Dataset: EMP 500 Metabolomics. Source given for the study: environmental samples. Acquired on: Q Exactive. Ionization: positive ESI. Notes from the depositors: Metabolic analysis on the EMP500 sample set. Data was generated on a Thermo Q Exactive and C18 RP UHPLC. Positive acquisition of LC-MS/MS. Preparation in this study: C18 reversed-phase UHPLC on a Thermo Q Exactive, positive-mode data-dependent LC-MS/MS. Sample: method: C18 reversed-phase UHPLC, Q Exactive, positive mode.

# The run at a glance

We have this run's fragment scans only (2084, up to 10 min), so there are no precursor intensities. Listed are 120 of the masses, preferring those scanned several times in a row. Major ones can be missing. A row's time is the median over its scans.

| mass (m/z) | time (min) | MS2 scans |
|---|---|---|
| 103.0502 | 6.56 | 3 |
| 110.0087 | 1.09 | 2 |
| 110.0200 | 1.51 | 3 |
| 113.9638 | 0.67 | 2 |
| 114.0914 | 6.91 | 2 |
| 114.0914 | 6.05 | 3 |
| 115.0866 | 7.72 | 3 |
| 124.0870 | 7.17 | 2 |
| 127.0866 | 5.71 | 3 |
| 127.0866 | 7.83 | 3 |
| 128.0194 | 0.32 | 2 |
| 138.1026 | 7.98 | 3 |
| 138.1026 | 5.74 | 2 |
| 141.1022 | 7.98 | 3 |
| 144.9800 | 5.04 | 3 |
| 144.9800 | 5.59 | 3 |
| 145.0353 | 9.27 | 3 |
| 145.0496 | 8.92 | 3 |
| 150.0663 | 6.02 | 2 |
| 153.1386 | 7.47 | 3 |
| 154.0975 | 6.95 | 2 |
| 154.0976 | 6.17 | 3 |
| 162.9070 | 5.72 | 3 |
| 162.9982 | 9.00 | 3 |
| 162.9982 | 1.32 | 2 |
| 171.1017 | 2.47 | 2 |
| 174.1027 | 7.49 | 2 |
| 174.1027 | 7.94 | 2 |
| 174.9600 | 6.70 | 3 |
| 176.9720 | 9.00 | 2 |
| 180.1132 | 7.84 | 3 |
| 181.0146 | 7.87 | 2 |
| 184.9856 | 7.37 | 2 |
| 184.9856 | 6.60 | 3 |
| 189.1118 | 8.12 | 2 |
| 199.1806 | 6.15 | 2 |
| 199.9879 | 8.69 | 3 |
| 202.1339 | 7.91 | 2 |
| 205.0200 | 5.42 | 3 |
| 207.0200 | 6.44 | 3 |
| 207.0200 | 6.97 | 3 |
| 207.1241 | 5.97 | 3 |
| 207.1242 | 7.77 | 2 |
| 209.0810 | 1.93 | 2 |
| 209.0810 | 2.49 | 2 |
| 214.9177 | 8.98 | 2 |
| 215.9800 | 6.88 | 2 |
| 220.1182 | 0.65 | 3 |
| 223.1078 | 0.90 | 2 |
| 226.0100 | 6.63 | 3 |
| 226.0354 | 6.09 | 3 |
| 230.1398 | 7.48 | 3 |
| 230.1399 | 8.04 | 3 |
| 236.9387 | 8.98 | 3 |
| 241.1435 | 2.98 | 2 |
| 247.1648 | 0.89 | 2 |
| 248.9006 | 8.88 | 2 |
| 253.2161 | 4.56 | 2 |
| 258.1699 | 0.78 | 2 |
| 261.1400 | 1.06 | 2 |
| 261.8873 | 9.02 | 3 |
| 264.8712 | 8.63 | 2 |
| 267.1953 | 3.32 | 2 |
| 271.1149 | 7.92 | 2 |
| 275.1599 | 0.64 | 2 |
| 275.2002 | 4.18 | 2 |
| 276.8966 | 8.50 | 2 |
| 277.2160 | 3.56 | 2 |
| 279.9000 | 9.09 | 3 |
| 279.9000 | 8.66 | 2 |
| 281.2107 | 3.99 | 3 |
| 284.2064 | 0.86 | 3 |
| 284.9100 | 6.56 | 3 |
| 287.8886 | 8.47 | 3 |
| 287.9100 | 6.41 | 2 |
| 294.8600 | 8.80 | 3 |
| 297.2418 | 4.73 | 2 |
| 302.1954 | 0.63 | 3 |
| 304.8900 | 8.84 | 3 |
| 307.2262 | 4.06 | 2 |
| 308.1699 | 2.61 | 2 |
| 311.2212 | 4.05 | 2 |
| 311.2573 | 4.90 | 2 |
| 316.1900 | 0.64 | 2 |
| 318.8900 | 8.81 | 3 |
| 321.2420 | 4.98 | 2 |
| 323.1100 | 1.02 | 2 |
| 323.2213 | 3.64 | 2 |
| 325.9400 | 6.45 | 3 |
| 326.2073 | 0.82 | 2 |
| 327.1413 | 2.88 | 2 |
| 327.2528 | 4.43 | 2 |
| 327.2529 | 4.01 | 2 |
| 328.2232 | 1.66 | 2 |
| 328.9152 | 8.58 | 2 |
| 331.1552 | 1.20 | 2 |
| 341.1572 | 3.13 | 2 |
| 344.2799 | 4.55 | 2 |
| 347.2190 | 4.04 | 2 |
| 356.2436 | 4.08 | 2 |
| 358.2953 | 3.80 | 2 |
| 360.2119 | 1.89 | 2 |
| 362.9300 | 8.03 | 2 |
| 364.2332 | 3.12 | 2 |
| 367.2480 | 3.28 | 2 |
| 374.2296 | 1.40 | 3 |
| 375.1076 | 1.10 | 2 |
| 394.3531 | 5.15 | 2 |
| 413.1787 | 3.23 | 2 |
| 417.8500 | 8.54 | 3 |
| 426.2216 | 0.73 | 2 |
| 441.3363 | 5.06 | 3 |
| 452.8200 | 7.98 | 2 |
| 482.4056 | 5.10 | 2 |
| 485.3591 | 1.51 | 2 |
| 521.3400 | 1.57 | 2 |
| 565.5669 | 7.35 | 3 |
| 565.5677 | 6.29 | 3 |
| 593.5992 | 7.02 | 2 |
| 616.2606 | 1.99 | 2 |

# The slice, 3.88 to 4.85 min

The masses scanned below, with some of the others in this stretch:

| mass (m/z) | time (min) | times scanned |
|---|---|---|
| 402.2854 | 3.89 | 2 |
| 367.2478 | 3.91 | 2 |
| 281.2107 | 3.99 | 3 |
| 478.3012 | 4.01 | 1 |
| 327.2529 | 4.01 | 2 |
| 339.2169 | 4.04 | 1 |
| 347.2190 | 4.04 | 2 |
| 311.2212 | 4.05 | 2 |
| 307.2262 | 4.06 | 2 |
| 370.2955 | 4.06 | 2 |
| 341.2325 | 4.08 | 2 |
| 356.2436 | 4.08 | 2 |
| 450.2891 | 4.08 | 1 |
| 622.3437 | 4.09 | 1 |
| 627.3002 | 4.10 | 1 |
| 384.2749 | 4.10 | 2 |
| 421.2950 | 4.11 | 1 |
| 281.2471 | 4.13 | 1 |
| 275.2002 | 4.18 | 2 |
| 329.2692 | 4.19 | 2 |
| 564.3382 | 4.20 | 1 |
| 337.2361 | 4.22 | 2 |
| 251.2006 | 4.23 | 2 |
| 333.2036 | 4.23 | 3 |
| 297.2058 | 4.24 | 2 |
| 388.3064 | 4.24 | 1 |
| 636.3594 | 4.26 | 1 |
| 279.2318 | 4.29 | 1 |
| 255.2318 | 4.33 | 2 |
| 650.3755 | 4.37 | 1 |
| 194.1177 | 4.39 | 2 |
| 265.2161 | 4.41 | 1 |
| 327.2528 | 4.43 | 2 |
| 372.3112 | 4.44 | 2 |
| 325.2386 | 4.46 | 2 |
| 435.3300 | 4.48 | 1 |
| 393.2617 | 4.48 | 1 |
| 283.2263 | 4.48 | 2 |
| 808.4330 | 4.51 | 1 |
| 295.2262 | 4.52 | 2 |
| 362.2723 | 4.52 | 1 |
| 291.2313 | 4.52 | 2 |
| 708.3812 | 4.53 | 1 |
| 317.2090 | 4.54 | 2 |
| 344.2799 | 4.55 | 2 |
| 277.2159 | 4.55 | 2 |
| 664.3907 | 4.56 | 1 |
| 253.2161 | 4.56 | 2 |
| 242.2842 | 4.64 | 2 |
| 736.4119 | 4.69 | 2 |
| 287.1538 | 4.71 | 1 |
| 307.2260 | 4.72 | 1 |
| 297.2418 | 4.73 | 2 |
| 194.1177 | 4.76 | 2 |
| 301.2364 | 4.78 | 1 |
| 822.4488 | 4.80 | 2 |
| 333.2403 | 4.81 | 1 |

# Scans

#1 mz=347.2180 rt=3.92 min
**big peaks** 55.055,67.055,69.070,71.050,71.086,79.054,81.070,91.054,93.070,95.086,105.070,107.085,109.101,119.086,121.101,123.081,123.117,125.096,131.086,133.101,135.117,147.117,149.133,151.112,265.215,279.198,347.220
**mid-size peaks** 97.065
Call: C19H32NaO4+; most likely C19H32O4 as [M+Na]+. No structure assigned.
Annotated peaks: 55.055 C4H7+ | 67.055 C5H7+ | 69.070 C5H9+ | 71.050 C4H7O+ | 71.086 C5H11+ | 79.054 C6H7+ | 81.070 C6H9+ | 91.054 C7H7+ | 93.070 C7H9+ | 95.086 C7H11+ | 97.065 C6H9O+ | 105.070 C8H9+ | 107.085 C8H11+ | 109.101 C8H13+ | 119.086 C9H11+ | 121.101 C9H13+ | 123.081 C8H11O+ | 123.117 C9H15+ | 125.096 C8H13O+ | 131.086 C10H11+ | 133.101 C10H13+ | 135.117 C10H15+ | 147.117 C11H15+ | 149.133 C11H17+ loss of C8H15NaO4 | 151.112 C10H15O+ loss of C9H17NaO3 | 347.220 C19H32NaO4+ precursor

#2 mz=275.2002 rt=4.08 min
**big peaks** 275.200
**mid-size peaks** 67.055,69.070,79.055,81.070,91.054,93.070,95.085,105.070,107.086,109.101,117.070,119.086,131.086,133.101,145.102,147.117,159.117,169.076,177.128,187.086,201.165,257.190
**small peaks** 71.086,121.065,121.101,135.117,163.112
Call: The ion is C18H27O2+.
Annotated peaks: 67.055 C5H7+ | 69.070 C5H9+ | 71.086 C5H11+ | 79.055 C6H7+ loss of C12H20O2 | 81.070 C6H9+ loss of C12H18O2 | 91.054 C7H7+ loss of C11H20O2 | 93.070 C7H9+ loss of C11H18O2 | 95.085 C7H11+ loss of C11H16O2 | 105.070 C8H9+ loss of C10H18O2 | 107.086 C8H11+ loss of C10H16O2 | 109.101 C8H13+ loss of C10H14O2 | 117.070 C9H9+ loss of C9H18O2 | 119.086 C9H11+ loss of C9H16O2 | 121.065 C8H9O+ loss of C10H18O | 121.101 C9H13+ loss of C9H14O2 | 131.086 C10H11+ loss of C8H16O2 | 133.101 C10H13+ loss of C8H14O2 | 135.117 C10H15+ loss of C8H12O2 | 145.102 C11H13+ loss of C7H14O2 | 147.117 C11H15+ loss of C7H12O2 | 159.117 C12H15+ loss of C6H12O2 | 163.112 C11H15O+ loss of C7H12O | 177.128 C12H17O+ loss of C6H10O | 201.165 C15H21+ loss of C3H6O2 | 257.190 C18H25O+ loss of H2O | 275.200 C18H27O2+ precursor
Structure candidates for C18H28O3 [M+H-H2O]+, most likely first: FA 18:4+1O, CCC=CCC1C(=O)C=CC1CCCCCCCC(=O)O (0.12) | 10-OPDA, CCC=CCC1C=CC(=O)C1CCCCCCCC(=O)O (0.03) | none of these (0.85)

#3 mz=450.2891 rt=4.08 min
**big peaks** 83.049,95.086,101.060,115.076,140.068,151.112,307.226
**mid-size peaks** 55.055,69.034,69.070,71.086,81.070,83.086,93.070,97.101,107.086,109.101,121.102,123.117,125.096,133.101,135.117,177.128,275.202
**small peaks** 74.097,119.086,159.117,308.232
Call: Tentative composition C18H44NO11+. This ion alone may not settle the call.
Annotated peaks: 55.055 C4H7+ | 69.034 C4H5O+ | 69.070 C5H9+ | 71.086 C5H11+ | 74.097 C4H12N+ | 81.070 C6H9+ | 83.049 C5H7O+ | 83.086 C6H11+ | 93.070 C7H9+ | 95.086 C7H11+ | 97.101 C7H13+ | 101.060 C5H9O2+ | 107.086 C8H11+ | 109.101 C8H13+ | 115.076 C6H11O2+ | 119.086 C9H11+ | 121.102 C9H13+ | 123.117 C9H15+ | 125.096 C8H13O+ | 133.101 C10H13+ | 135.117 C10H15+ | 151.112 C10H15O+ | 159.117 C12H15+ | 177.128 C12H17O+

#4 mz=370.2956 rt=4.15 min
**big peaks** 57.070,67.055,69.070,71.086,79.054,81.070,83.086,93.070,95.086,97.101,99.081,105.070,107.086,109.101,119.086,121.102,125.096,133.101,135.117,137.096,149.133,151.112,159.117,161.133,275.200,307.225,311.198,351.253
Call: C21H40NO4+; most likely C21H36O4 as [M+NH4]+. No structure assigned.
Annotated peaks: 57.070 C4H9+ | 67.055 C5H7+ | 69.070 C5H9+ | 71.086 C5H11+ | 79.054 C6H7+ | 81.070 C6H9+ | 83.086 C6H11+ | 93.070 C7H9+ | 95.086 C7H11+ | 97.101 C7H13+ | 99.081 C6H11O+ | 105.070 C8H9+ | 107.086 C8H11+ | 109.101 C8H13+ | 119.086 C9H11+ | 121.102 C9H13+ | 125.096 C8H13O+ | 133.101 C10H13+ | 135.117 C10H15+ | 137.096 C9H13O+ | 149.133 C11H17+ | 151.112 C10H15O+ | 159.117 C12H15+ | 161.133 C12H17+ | 275.200 C18H27O2+ | 307.225 C19H31O3+

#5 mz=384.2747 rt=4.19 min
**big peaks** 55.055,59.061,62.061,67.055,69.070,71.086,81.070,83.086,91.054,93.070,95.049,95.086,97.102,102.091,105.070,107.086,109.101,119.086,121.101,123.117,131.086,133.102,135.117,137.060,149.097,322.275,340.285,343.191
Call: The ion is C21H38NO5+. A better scan would help confirm this.
Annotated peaks: 55.055 C4H7+ | 67.055 C5H7+ | 69.070 C5H9+ | 71.086 C5H11+ | 81.070 C6H9+ | 83.086 C6H11+ | 91.054 C7H7+ | 93.070 C7H9+ | 95.049 C6H7O+ | 95.086 C7H11+ | 97.102 C7H13+ | 105.070 C8H9+ | 107.086 C8H11+ | 109.101 C8H13+ | 119.086 C9H11+ | 121.101 C9H13+ | 123.117 C9H15+ | 131.086 C10H11+ | 133.102 C10H13+ | 135.117 C10H15+ | 137.060 C8H9O2+ | 149.097 C10H13O+ | 322.275 C20H36NO2+ loss of CH2O3 | 340.285 C20H38NO3+ loss of CO2

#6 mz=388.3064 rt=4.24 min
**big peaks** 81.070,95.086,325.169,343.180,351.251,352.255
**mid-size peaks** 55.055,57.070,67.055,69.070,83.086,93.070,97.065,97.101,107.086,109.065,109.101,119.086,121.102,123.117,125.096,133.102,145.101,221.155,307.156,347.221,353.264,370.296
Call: C21H42NO5+; most likely C21H38O5 as [M+NH4]+. No structure assigned. Much of the strong signal is not assigned to this ion.

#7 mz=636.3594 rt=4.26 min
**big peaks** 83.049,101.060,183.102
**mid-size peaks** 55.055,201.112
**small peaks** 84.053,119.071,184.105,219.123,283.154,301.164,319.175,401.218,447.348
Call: C30H54NO13+; most likely C30H50O13 as [M+NH4]+. No structure assigned.
Annotated peaks: 55.055 C4H7+ | 83.049 C5H7O+ | 101.060 C5H9O2+ | 183.102 C10H15O3+ | 201.112 C10H17O4+ | 301.164 C15H25O6+

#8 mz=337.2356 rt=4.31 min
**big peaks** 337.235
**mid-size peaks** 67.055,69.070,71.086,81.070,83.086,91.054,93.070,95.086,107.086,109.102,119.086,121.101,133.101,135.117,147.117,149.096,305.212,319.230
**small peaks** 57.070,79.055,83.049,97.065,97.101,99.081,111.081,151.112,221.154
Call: Tentative composition C20H33O4+. A better scan would help confirm this.
Annotated peaks: 57.070 C4H9+ | 67.055 C5H7+ | 69.070 C5H9+ | 71.086 C5H11+ | 79.055 C6H7+ | 81.070 C6H9+ | 83.049 C5H7O+ | 83.086 C6H11+ | 91.054 C7H7+ | 93.070 C7H9+ | 95.086 C7H11+ | 97.065 C6H9O+ | 97.101 C7H13+ | 99.081 C6H11O+ | 107.086 C8H11+ | 109.102 C8H13+ | 111.081 C7H11O+ | 119.086 C9H11+ | 121.101 C9H13+ | 133.101 C10H13+ | 135.117 C10H15+ | 147.117 C11H15+ loss of C9H18O4 | 149.096 C10H13O+ loss of C10H20O3 | 151.112 C10H15O+ loss of C10H18O3 | 221.154 C14H21O2+ loss of C6H12O2 | 305.212 C19H29O3+ loss of CH4O | 337.235 C20H33O4+ precursor

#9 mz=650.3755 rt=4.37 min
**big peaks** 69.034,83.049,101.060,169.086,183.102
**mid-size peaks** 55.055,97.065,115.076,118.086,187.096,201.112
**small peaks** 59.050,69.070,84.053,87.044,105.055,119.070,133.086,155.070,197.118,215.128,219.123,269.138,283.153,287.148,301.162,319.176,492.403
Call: C31H56NO13+; most likely C31H52O13 as [M+NH4]+. No structure assigned.
Annotated peaks: 55.055 C4H7+ | 69.034 C4H5O+ | 69.070 C5H9+ | 83.049 C5H7O+ | 87.044 C4H7O2+ | 97.065 C6H9O+ | 101.060 C5H9O2+ | 115.076 C6H11O2+ | 169.086 C9H13O3+ | 183.102 C10H15O3+ | 187.096 C9H15O4+ | 201.112 C10H17O4+

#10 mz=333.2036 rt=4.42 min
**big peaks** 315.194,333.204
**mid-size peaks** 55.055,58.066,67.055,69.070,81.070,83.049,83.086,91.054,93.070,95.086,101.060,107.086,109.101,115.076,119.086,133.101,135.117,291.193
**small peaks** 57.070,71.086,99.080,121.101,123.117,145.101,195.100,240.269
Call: Tentative composition C18H30NaO4+.
Annotated peaks: 55.055 C4H7+ | 57.070 C4H9+ | 67.055 C5H7+ | 69.070 C5H9+ | 71.086 C5H11+ | 81.070 C6H9+ | 83.049 C5H7O+ | 83.086 C6H11+ | 91.054 C7H7+ | 93.070 C7H9+ | 95.086 C7H11+ | 99.080 C6H11O+ | 101.060 C5H9O2+ | 107.086 C8H11+ | 109.101 C8H13+ | 115.076 C6H11O2+ | 119.086 C9H11+ | 121.101 C9H13+ | 123.117 C9H15+ | 133.101 C10H13+ | 135.117 C10H15+ loss of C8H15NaO4 | 145.101 C11H13+ | 195.100 C9H16NaO3+ loss of C9H14O | 291.193 C16H28NaO3+ loss of C2H2O | 315.194 C18H28NaO3+ loss of H2O | 333.204 C18H30NaO4+ precursor

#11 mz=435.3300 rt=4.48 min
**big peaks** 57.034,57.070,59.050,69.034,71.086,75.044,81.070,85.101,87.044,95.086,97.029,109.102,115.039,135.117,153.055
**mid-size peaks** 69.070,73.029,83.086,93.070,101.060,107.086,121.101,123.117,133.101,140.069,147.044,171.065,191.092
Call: Low-mass fragments fit 135.117 C10H15+, 133.101 C10H13+, 123.117 C9H15+, 121.101 C9H13+, 115.039 C5H7O3+, 109.102 C8H13+, 107.086 C8H11+, 95.086 C7H11+, 93.070 C7H9+, 87.044 C4H7O2+, 85.101 C6H13+, 83.086 C6H11+, 81.070 C6H9+, 75.044 C3H7O2+, 73.029 C3H5O2+, 71.086 C5H11+, 69.070 C5H9+, 59.050 C3H7O+, 57.070 C4H9+, 57.034 C3H5O+. Ranked ion formulas (unconfirmed): C23H47O7+, score 0.30.

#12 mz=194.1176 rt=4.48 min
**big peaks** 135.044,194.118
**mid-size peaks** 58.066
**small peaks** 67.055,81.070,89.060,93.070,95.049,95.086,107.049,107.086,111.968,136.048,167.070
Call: C11H16NO2+; most likely C11H16NO2 as [M]+. No structure assigned.
Annotated peaks: 58.066 C3H8N+ loss of C8H8O2 | 107.049 C7H7O+ loss of C4H9NO | 135.044 C8H7O2+ loss of C3H9N | 194.118 C11H16NO2+ precursor
Structure candidates for C11H16NO2 [M]+, most likely first: (4-carboxyphenyl)methyl-trimethylazanium, C[N+](C)(C)Cc1ccc(C(=O)O)cc1 (0.57) | (3-carboxyphenyl)methyl-trimethylazanium, C[N+](C)(C)Cc1cccc(C(=O)O)c1 (0.06) | none of these (0.37)

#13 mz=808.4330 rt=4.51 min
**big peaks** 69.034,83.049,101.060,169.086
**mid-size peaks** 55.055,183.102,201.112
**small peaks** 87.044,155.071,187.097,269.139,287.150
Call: C38H66NO17+; most likely C38H62O17 as [M+NH4]+. No structure assigned.
Annotated peaks: 55.055 C4H7+ | 69.034 C4H5O+ | 83.049 C5H7O+ | 101.060 C5H9O2+ | 169.086 C9H13O3+ | 183.102 C10H15O3+ | 187.097 C9H15O4+ | 201.112 C10H17O4+

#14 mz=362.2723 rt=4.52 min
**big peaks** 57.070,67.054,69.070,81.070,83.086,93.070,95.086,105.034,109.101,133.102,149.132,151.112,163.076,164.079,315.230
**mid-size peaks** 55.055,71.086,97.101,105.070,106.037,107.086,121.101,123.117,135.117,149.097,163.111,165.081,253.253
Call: Low-mass fragments fit 149.132 C11H17+, 135.117 C10H15+, 133.102 C10H13+, 123.117 C9H15+, 121.101 C9H13+, 109.101 C8H13+, 107.086 C8H11+, 105.070 C8H9+, 97.101 C7H13+, 95.086 C7H11+, 93.070 C7H9+, 83.086 C6H11+, 81.070 C6H9+, 71.086 C5H11+, 69.070 C5H9+, 67.054 C5H7+, 57.070 C4H9+, 55.055 C4H7+.

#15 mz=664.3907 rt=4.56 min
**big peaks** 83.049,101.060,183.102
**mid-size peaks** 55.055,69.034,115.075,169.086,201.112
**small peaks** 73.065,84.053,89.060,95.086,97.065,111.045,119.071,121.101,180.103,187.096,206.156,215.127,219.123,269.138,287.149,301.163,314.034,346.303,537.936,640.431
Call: C32H58NO13+; most likely C32H54O13 as [M+NH4]+. No structure assigned.
Annotated peaks: 55.055 C4H7+ | 69.034 C4H5O+ | 83.049 C5H7O+ | 101.060 C5H9O2+ | 115.075 C6H11O2+ | 169.086 C9H13O3+ | 183.102 C10H15O3+ | 201.112 C10H17O4+

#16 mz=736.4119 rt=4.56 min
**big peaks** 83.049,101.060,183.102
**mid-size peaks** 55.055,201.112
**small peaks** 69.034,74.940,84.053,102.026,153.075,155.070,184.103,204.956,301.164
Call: Tentative composition C35H62NO15+.
Annotated peaks: 55.055 C4H7+ | 83.049 C5H7O+ | 101.060 C5H9O2+ | 183.102 C10H15O3+ | 201.112 C10H17O4+

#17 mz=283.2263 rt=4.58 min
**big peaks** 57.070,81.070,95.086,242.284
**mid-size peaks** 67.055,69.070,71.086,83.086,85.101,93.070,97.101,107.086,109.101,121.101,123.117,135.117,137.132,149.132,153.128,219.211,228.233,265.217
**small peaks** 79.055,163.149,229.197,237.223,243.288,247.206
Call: The ion is C17H31O3+. A better scan would help confirm this.
Annotated peaks: 57.070 C4H9+ | 67.055 C5H7+ | 69.070 C5H9+ | 71.086 C5H11+ | 79.055 C6H7+ | 81.070 C6H9+ | 83.086 C6H11+ | 85.101 C6H13+ loss of C11H18O3 | 93.070 C7H9+ loss of C10H22O3 | 95.086 C7H11+ loss of C10H20O3 | 97.101 C7H13+ loss of C10H18O3 | 107.086 C8H11+ loss of C9H20O3 | 109.101 C8H13+ loss of C9H18O3 | 121.101 C9H13+ loss of C8H18O3 | 123.117 C9H15+ loss of C8H16O3 | 135.117 C10H15+ loss of C7H16O3 | 137.132 C10H17+ loss of C7H14O3 | 149.132 C11H17+ loss of C6H14O3 | 153.128 C10H17O+ loss of C7H14O2 | 163.149 C12H19+ loss of C5H12O3 | 219.211 C16H27+ loss of CH2O2 + H2O | 229.197 C17H25+ loss of 3 H2O | 237.223 C16H29O+ loss of CH2O2 | 247.206 C17H27O+ loss of 2 H2O | 265.217 C17H29O2+ loss of H2O

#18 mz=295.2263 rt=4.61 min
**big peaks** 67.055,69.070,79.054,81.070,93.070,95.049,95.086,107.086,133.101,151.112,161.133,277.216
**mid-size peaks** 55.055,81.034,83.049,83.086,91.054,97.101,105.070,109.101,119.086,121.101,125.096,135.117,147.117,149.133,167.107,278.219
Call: Tentatively the lipid FA 18:3;O (C18H30O3, [M+H]+).
Annotated peaks: 55.055 C4H7+ | 67.055 C5H7+ | 69.070 C5H9+ | 79.054 C6H7+ | 81.034 C5H5O+ | 81.070 C6H9+ | 83.049 C5H7O+ | 83.086 C6H11+ | 91.054 C7H7+ | 93.070 C7H9+ | 95.049 C6H7O+ | 95.086 C7H11+ | 97.101 C7H13+ loss of C11H18O3 | 105.070 C8H9+ loss of C10H22O3 | 107.086 C8H11+ loss of C10H20O3 | 109.101 C8H13+ loss of C10H18O3 | 119.086 C9H11+ loss of C9H20O3 | 121.101 C9H13+ loss of C9H18O3 | 125.096 C8H13O+ loss of C10H18O2 | 133.101 C10H13+ loss of C8H18O3 | 135.117 C10H15+ loss of C8H16O3 | 147.117 C11H15+ loss of C7H16O3 | 149.133 C11H17+ loss of C7H14O3 | 151.112 C10H15O+ loss of C8H16O2 | 161.133 C12H17+ loss of C6H14O3 | 167.107 C10H15O2+ loss of C8H16O | 277.216 C18H29O2+ loss of H2O

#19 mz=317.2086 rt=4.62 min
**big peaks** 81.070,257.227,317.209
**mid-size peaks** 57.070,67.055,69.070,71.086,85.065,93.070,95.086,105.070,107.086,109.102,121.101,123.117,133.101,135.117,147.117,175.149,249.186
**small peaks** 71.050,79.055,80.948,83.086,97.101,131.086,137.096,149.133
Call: Elutes with scan 18, and together they fit one molecule, C18H30O3, as [M+H]+ there and [M+Na]+ here. So this ion is probably C18H30NaO3+.
Annotated peaks: 57.070 C4H9+ | 67.055 C5H7+ | 69.070 C5H9+ | 71.050 C4H7O+ | 71.086 C5H11+ | 79.055 C6H7+ | 81.070 C6H9+ | 83.086 C6H11+ | 85.065 C5H9O+ | 93.070 C7H9+ | 95.086 C7H11+ | 97.101 C7H13+ | 105.070 C8H9+ | 107.086 C8H11+ | 109.102 C8H13+ | 121.101 C9H13+ loss of C9H17NaO3 | 123.117 C9H15+ loss of C9H15NaO3 | 131.086 C10H11+ | 133.101 C10H13+ loss of C8H17NaO3 | 135.117 C10H15+ loss of C8H15NaO3 | 137.096 C9H13O+ loss of C9H17NaO2 | 147.117 C11H15+ loss of C7H15NaO3 | 149.133 C11H17+ loss of C7H13NaO3 | 175.149 C13H19+ loss of C5H11NaO3 | 249.186 C16H25O2+ loss of C2H5NaO | 317.209 C18H30NaO3+ precursor

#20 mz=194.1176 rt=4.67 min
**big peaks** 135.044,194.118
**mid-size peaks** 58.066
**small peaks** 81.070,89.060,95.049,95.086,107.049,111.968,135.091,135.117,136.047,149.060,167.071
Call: C11H16NO2+; most likely C11H16NO2 as [M]+. No structure assigned.
Annotated peaks: 58.066 C3H8N+ loss of C8H8O2 | 135.044 C8H7O2+ loss of C3H9N | 194.118 C11H16NO2+ precursor
Structure candidates for C11H16NO2 [M]+, most likely first: (4-carboxyphenyl)methyl-trimethylazanium, C[N+](C)(C)Cc1ccc(C(=O)O)cc1 (0.57) | (3-carboxyphenyl)methyl-trimethylazanium, C[N+](C)(C)Cc1cccc(C(=O)O)c1 (0.06) | none of these (0.37)

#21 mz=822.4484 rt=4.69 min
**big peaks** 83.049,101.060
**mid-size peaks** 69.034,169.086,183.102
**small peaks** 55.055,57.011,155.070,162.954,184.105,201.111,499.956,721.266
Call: Tentative composition C39H68NO17+.
Annotated peaks: 55.055 C4H7+ | 69.034 C4H5O+ | 83.049 C5H7O+ | 101.060 C5H9O2+ | 169.086 C9H13O3+ | 183.102 C10H15O3+ | 201.111 C10H17O4+

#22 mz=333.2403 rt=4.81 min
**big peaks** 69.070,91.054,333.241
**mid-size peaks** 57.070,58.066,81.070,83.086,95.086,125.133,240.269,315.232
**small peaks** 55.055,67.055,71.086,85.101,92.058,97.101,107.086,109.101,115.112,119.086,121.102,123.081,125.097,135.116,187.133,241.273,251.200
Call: The ion is C21H33O3+. A better scan would help confirm this.
Annotated peaks: 55.055 C4H7+ | 57.070 C4H9+ | 67.055 C5H7+ | 69.070 C5H9+ | 71.086 C5H11+ | 81.070 C6H9+ | 83.086 C6H11+ | 85.101 C6H13+ | 91.054 C7H7+ | 95.086 C7H11+ | 97.101 C7H13+ | 107.086 C8H11+ | 109.101 C8H13+ | 115.112 C7H15O+ | 119.086 C9H11+ | 121.102 C9H13+ | 123.081 C8H11O+ | 125.097 C8H13O+ | 125.133 C9H17+ | 135.116 C10H15+ loss of C11H18O3 | 187.133 C10H19O3+ loss of C11H14 | 251.200 C16H27O2+ loss of C5H6O | 315.232 C21H31O2+ loss of H2O | 333.241 C21H33O3+ precursor

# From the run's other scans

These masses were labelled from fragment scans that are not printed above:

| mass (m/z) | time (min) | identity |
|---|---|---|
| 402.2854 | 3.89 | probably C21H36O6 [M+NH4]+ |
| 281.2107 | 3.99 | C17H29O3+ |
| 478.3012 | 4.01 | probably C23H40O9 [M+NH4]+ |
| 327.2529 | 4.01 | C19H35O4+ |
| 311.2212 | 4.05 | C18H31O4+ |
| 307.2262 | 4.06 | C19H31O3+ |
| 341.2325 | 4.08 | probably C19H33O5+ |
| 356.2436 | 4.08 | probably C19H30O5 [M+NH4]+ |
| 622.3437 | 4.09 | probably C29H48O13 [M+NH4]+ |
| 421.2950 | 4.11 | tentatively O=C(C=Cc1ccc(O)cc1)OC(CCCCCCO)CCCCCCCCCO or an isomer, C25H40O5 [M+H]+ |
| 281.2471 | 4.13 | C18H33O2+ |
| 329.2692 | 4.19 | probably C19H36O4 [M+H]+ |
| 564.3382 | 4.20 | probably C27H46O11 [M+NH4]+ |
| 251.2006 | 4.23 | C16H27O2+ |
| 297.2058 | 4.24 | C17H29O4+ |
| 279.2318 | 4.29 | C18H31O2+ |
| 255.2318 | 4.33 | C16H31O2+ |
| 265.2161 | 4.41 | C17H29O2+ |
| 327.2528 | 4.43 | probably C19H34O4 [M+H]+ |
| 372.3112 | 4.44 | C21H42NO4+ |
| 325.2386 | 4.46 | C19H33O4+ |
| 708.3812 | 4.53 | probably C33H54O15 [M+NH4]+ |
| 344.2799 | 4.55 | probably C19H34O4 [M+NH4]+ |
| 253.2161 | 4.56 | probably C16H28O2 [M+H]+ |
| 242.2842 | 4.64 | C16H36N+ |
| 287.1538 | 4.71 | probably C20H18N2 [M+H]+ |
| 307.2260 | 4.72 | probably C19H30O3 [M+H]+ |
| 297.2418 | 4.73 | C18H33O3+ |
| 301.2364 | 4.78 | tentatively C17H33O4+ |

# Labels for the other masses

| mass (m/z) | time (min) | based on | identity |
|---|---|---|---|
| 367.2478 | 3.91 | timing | probably [M+H-H2O]+ of the molecule that gives 402.2854 (C21H36O6) |
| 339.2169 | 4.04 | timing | probably [M+H]+ of the molecule that gives 356.2436 (C19H30O5) |
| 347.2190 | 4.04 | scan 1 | probably C19H32O4 [M+Na]+ |
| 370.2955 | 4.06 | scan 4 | probably C21H36O4 [M+NH4]+ |
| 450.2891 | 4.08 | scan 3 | tentatively C18H44NO11+ |
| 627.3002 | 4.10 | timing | probably [M+Na]+ of the molecule that gives 622.3437 (C29H48O13) |
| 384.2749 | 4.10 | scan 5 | probably C21H38NO5+ |
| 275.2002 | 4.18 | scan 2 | C18H27O2+ |
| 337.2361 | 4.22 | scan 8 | tentatively C20H33O4+ |
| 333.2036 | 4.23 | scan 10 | tentatively C18H30NaO4+ |
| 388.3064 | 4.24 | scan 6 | probably C21H38O5 [M+NH4]+ (the spectrum may be mixed) |
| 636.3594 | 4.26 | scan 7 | probably C30H50O13 [M+NH4]+ |
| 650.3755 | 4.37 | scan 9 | probably C31H52O13 [M+NH4]+ |
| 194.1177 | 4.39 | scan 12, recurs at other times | probably C11H16NO2 [M]+ (perhaps background, or a peak's tail) |
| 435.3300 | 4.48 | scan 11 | unassigned |
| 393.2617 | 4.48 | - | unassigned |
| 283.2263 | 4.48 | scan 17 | probably C17H31O3+ |
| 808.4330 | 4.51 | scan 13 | probably C38H62O17 [M+NH4]+ |
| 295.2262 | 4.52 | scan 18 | tentatively FA 18:3;O, C18H30O3 [M+H]+ |
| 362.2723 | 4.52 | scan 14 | unassigned |
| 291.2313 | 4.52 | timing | probably [M+H-2H2O]+ of the molecule that gives 344.2799 (C19H34O4) |
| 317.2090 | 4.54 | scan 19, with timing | probably [M+Na]+ of the molecule that gives 295.2262 (tentatively FA 18:3;O) |
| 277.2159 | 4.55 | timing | probably [M+H-H2O]+ of the molecule that gives 295.2262 (tentatively FA 18:3;O) |
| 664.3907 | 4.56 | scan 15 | probably C32H54O13 [M+NH4]+ |
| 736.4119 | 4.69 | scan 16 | tentatively C35H62NO15+ |
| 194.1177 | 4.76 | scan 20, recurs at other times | probably C11H16NO2 [M]+ (perhaps background, or a peak's tail) |
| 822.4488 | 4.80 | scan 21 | tentatively C39H68NO17+ |
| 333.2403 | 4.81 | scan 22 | probably C21H33O3+ |

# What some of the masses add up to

- At 3.89 min, 2 masses probably come from one molecule, C21H36O6: 402.2854 [M+NH4]+ and 367.2478 [M+H-H2O]+.
- At 4.08 min, 2 masses probably come from one molecule, C19H30O5: 356.2436 [M+NH4]+ and 339.2169 [M+H]+.
- At 4.09 min, 2 masses probably come from one molecule, C29H48O13: 622.3437 [M+NH4]+ and 627.3002 [M+Na]+.
- At 4.52 min, 3 masses probably come from one molecule, tentatively FA 18:3;O (C18H30O3): 295.2262 [M+H]+, 317.2090 [M+Na]+ and 277.2159 [M+H-H2O]+.
- At 4.55 min, 2 masses probably come from one molecule, C19H34O4: 344.2799 [M+NH4]+ and 291.2313 [M+H-2H2O]+.